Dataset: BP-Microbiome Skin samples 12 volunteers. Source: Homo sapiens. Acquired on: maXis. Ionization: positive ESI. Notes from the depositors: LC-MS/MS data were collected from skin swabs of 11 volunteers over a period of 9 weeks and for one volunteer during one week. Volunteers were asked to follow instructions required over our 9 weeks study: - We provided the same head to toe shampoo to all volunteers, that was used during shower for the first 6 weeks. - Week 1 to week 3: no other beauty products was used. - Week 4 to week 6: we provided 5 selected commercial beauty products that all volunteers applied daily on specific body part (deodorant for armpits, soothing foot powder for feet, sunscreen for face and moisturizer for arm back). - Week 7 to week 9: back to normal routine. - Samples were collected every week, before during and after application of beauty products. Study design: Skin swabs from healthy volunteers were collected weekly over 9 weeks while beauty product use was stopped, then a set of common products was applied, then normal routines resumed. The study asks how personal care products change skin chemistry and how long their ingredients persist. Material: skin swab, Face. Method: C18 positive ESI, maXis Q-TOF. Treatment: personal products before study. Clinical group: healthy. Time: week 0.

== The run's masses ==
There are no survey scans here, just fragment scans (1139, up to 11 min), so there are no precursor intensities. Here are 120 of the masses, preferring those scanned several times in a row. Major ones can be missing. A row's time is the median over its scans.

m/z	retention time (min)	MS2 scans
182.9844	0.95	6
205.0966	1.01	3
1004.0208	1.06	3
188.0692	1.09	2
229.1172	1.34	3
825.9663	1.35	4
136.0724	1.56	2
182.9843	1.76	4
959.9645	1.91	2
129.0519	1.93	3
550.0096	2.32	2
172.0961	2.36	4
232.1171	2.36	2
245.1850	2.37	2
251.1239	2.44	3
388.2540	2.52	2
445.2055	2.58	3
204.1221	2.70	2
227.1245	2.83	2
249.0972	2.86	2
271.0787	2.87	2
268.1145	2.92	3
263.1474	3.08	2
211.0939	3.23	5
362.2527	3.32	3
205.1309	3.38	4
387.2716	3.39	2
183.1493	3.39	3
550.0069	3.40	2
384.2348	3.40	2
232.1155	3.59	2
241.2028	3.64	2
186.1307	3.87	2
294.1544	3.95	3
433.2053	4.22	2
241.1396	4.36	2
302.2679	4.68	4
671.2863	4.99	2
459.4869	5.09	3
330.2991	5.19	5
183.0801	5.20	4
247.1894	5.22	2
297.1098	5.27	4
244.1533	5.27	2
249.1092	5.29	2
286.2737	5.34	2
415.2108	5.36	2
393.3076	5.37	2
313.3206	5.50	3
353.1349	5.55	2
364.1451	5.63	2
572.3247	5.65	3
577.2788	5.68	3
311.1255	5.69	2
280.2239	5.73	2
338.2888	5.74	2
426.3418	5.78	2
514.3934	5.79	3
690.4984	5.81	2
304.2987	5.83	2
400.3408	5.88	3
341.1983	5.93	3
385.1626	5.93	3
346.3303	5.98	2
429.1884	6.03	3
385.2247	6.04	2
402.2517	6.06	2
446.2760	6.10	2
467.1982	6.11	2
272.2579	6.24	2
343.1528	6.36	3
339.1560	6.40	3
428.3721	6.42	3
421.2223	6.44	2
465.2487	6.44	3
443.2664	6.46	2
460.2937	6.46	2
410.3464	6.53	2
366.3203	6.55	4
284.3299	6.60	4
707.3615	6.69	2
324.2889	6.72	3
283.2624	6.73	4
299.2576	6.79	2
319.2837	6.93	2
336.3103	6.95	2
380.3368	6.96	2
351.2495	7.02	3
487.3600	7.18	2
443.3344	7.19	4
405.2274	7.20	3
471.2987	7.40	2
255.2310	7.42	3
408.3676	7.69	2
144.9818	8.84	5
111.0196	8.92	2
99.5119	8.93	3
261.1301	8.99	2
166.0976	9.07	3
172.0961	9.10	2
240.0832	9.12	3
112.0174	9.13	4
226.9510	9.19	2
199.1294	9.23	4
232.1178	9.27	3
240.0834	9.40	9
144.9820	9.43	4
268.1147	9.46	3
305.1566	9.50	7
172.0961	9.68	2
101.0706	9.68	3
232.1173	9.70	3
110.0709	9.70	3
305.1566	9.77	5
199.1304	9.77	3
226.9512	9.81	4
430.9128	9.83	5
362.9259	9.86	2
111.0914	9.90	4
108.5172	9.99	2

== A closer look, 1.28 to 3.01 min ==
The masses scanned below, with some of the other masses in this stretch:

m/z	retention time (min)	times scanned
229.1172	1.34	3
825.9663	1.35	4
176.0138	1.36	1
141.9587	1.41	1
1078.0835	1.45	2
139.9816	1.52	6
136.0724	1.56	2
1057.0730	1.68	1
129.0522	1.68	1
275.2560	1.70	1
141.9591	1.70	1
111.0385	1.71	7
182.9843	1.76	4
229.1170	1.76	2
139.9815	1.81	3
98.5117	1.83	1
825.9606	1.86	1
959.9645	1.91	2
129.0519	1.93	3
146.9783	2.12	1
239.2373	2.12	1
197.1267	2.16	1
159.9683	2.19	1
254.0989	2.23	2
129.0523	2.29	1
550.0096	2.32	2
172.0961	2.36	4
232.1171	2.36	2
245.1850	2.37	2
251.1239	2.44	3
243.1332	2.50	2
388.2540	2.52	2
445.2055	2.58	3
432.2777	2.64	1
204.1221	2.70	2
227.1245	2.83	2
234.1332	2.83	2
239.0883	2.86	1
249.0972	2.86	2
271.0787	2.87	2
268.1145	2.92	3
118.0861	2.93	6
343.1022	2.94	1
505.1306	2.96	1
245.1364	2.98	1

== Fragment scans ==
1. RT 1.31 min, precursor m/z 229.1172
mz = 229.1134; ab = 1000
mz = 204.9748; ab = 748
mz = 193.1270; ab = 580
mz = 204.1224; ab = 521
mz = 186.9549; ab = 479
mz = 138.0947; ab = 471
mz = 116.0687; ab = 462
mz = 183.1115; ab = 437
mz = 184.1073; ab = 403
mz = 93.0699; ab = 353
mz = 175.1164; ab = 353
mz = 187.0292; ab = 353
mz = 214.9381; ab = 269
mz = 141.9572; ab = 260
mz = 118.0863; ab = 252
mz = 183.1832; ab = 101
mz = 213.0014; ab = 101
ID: Losses from the precursor: CH2O2 to 183.1115. By mass alone: 118.0863 C5H12NO2+, 93.0699 C7H9+.

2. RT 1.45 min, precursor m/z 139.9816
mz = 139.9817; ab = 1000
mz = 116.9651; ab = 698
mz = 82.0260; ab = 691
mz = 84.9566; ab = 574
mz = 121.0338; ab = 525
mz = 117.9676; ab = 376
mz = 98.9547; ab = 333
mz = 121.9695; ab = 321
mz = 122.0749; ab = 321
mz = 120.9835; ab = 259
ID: Reads as inorganic or metal-containing ion. A better scan would help confirm this. Estimated probability 0.77.

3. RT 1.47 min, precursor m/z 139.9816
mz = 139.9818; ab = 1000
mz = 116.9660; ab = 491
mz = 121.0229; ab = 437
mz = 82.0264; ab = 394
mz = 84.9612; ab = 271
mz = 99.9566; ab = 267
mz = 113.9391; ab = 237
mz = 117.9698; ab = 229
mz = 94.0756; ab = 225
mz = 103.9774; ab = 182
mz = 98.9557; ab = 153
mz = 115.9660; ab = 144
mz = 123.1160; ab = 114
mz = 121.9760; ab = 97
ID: Reads as inorganic or metal-containing ion. A better scan would help confirm this. Estimated probability 0.76.

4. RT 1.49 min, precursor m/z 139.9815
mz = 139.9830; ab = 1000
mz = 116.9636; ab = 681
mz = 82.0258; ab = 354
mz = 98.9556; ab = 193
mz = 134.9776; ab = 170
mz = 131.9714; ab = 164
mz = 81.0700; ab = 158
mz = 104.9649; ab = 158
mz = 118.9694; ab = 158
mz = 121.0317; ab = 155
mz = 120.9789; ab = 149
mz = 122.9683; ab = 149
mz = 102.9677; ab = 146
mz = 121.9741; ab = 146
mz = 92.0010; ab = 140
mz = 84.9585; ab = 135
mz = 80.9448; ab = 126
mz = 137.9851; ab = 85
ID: Reads as inorganic or metal-containing ion. A better scan would help confirm this. Estimated probability 0.77.

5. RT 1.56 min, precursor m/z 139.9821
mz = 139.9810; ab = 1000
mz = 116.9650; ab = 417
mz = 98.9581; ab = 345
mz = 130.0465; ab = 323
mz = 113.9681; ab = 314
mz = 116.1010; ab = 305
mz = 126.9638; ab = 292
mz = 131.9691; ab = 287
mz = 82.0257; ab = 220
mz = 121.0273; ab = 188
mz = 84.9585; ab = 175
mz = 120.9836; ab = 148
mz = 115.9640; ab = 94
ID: Reads as inorganic or metal-containing ion. A better scan would help confirm this. Estimated probability 0.75.

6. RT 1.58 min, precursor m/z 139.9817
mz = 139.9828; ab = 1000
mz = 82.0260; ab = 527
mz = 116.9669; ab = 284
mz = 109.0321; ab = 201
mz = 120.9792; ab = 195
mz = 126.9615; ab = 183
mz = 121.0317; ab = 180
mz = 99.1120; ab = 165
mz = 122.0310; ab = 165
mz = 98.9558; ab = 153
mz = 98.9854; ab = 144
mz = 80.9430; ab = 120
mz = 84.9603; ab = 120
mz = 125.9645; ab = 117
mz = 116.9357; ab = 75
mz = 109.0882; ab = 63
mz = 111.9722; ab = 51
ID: Reads as inorganic or metal-containing ion. A better scan would help confirm this. Estimated probability 0.73.

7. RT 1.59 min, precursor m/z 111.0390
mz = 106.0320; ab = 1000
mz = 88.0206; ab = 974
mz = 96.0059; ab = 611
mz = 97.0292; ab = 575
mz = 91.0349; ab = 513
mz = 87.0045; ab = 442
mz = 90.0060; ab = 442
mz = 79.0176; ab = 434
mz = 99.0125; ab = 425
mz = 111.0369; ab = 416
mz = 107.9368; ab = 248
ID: Not annotated.

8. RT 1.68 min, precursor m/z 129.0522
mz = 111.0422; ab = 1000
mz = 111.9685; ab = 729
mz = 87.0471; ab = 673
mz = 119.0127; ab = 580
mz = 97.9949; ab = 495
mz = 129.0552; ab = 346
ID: Losses from the precursor: H2O to 111.0422. Best ion formula, uncertain: C4H10NaO3+. Some main peaks are unassigned, so the spectrum may be mixed.

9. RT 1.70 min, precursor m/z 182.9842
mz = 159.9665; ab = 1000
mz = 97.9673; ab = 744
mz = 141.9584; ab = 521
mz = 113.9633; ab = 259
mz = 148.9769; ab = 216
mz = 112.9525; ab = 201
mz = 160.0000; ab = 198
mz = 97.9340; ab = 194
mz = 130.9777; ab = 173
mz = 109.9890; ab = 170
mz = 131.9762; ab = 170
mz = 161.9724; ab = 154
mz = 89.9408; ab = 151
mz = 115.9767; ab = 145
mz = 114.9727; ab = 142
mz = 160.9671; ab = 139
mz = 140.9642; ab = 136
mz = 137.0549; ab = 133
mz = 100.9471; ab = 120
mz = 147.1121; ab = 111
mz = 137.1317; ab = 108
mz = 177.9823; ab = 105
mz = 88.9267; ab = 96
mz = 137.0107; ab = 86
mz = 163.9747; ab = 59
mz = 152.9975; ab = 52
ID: Reads as inorganic or metal-containing ion. Estimated probability 0.80.

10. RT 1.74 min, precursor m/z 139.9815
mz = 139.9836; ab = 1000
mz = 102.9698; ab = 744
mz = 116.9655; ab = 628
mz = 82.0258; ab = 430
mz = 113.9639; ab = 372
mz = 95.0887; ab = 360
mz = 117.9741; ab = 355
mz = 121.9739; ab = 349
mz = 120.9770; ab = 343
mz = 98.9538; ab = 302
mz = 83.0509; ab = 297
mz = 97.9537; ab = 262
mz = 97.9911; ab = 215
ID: Reads as inorganic or metal-containing ion. A better scan would help confirm this. Estimated probability 0.74.

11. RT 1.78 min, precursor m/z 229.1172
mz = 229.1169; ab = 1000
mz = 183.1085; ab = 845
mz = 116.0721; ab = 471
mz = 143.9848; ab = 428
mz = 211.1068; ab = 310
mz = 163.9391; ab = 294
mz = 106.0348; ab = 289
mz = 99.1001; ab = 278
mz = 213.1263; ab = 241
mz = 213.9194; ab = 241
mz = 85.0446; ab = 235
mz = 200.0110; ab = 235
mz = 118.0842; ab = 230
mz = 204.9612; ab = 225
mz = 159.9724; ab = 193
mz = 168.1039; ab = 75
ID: Losses from the precursor: H2O to 211.1068. Composition C10H17N2O4+; not identified further. A better scan would help confirm this.

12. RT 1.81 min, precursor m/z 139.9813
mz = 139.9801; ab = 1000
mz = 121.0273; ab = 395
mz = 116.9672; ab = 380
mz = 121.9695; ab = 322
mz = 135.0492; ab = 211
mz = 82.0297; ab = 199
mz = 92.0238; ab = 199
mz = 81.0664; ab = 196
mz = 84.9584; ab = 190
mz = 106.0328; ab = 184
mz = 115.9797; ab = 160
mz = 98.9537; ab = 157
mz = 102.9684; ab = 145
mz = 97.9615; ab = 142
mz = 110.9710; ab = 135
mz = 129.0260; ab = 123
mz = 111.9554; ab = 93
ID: Reads as inorganic or metal-containing ion. A better scan would help confirm this. Estimated probability 0.73.

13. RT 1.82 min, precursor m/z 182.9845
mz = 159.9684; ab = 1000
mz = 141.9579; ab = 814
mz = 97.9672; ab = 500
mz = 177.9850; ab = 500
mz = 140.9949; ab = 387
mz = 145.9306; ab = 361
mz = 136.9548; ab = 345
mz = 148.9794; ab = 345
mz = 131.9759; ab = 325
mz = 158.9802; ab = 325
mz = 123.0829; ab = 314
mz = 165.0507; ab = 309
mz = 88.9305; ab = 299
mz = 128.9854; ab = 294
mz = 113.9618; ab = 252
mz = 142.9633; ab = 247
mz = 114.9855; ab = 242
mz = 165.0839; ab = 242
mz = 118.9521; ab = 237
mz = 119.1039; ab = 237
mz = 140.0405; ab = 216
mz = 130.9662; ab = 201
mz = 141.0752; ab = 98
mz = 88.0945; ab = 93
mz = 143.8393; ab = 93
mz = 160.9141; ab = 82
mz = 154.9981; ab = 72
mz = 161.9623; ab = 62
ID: Reads as inorganic or metal-containing ion. A better scan would help confirm this. Estimated probability 0.78.

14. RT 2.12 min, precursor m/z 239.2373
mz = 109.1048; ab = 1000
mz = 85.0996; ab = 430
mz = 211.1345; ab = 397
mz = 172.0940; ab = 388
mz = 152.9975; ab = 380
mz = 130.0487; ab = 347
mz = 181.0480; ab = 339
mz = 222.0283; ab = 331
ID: Best ion formula, uncertain: C16H31O+. Some main peaks are unassigned, so the spectrum may be mixed.

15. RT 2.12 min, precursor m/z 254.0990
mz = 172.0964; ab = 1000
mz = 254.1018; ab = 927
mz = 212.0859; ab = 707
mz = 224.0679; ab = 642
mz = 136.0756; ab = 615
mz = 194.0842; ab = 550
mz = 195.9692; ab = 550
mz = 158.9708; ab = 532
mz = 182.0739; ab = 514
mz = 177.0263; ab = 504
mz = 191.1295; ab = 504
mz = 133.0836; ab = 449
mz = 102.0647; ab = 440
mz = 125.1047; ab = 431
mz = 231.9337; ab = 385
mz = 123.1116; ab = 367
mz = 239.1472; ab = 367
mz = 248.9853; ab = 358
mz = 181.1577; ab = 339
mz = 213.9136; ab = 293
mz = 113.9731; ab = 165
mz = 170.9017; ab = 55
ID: Best ion formula, uncertain: C10H17NNaO5+. Another ion of the same compound would help confirm this. Some main peaks are unassigned, so the spectrum may be mixed.

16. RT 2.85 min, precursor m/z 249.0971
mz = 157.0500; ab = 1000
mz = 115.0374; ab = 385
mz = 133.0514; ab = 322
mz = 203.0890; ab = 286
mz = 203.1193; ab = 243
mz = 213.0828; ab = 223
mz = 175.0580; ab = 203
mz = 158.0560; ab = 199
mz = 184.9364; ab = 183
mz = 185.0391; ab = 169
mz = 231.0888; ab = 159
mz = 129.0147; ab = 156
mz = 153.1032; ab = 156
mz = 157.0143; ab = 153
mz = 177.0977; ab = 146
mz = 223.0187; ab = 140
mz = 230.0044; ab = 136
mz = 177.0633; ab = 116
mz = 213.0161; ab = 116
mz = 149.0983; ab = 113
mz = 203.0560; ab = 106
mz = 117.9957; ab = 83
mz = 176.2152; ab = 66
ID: Losses from the precursor: C2H6O to 203.0560. Best ion formula, uncertain: C10H17O7+. Another ion of the same compound would help confirm this.

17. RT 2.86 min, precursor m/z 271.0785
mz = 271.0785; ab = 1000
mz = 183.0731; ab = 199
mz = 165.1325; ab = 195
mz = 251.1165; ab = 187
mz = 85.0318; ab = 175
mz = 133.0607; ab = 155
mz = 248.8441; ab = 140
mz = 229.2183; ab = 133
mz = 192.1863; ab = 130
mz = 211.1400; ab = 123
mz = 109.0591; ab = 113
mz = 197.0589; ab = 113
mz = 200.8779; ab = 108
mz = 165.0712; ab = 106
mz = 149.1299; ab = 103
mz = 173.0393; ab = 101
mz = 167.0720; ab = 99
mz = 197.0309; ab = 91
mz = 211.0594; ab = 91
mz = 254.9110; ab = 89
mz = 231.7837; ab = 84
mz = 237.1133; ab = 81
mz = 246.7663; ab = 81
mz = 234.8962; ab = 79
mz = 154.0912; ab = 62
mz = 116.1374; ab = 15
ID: Composition C10H16NaO7+; not identified further. Another ion of the same compound would help confirm this. Some main peaks are unassigned, so the spectrum may be mixed.

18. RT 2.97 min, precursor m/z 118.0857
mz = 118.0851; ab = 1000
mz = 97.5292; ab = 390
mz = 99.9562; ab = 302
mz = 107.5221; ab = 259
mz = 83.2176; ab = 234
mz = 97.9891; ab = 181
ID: Best ion formula, uncertain: C5H12NO2+. A better scan would help confirm this. Some main peaks are unassigned, so the spectrum may be mixed.

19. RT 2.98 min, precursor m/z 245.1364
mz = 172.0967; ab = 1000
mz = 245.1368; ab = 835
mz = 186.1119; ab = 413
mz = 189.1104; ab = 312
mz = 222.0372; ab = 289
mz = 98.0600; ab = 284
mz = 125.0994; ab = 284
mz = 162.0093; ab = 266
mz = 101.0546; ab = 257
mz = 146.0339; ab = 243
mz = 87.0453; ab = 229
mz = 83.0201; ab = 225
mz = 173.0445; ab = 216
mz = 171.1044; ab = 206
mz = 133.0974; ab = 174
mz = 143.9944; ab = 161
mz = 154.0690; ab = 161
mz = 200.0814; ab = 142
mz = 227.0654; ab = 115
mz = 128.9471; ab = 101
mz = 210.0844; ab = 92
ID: Best ion formula, uncertain: C12H21O5+. A better scan would help confirm this. Some main peaks are unassigned, so the spectrum may be mixed.

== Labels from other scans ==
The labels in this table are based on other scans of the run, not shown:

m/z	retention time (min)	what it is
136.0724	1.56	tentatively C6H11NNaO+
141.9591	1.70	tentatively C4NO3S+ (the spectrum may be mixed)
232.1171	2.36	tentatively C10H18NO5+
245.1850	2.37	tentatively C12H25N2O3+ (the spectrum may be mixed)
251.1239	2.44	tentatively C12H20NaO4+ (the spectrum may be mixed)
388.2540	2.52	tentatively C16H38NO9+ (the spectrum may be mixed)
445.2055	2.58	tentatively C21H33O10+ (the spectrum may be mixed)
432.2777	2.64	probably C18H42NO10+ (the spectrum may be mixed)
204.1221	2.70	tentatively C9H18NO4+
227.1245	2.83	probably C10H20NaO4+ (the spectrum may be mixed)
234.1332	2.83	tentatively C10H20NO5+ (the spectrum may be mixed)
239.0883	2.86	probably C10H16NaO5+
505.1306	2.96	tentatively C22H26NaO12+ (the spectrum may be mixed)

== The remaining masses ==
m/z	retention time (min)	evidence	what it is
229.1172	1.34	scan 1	unassigned
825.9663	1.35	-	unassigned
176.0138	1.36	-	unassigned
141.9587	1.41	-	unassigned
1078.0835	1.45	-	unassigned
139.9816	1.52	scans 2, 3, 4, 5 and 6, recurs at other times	probably an inorganic or metal-containing ion (perhaps background, or a peak's tail)
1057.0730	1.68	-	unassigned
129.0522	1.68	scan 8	tentatively C4H10NaO3+ (the spectrum may be mixed)
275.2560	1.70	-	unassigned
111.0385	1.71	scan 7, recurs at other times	unassigned (perhaps background, or a peak's tail)
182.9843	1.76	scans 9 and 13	probably an inorganic or metal-containing ion
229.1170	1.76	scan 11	probably C10H17N2O4+
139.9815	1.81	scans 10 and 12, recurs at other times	probably an inorganic or metal-containing ion (perhaps background, or a peak's tail)
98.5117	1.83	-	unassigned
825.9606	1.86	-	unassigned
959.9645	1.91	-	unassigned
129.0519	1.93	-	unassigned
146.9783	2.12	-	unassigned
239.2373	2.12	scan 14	tentatively C16H31O+ (the spectrum may be mixed)
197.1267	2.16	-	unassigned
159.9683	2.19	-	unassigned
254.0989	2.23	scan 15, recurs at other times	tentatively C10H17NNaO5+ (the spectrum may be mixed) (perhaps background, or a peak's tail)
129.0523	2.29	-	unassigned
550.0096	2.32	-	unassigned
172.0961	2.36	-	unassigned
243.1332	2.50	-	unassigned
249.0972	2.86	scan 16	tentatively C10H17O7+
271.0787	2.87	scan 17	probably C10H16NaO7+ (the spectrum may be mixed)
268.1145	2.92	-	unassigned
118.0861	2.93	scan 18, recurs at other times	tentatively C5H12NO2+ (the spectrum may be mixed) (perhaps background, or a peak's tail)
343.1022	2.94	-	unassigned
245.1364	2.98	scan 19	tentatively C12H21O5+ (the spectrum may be mixed)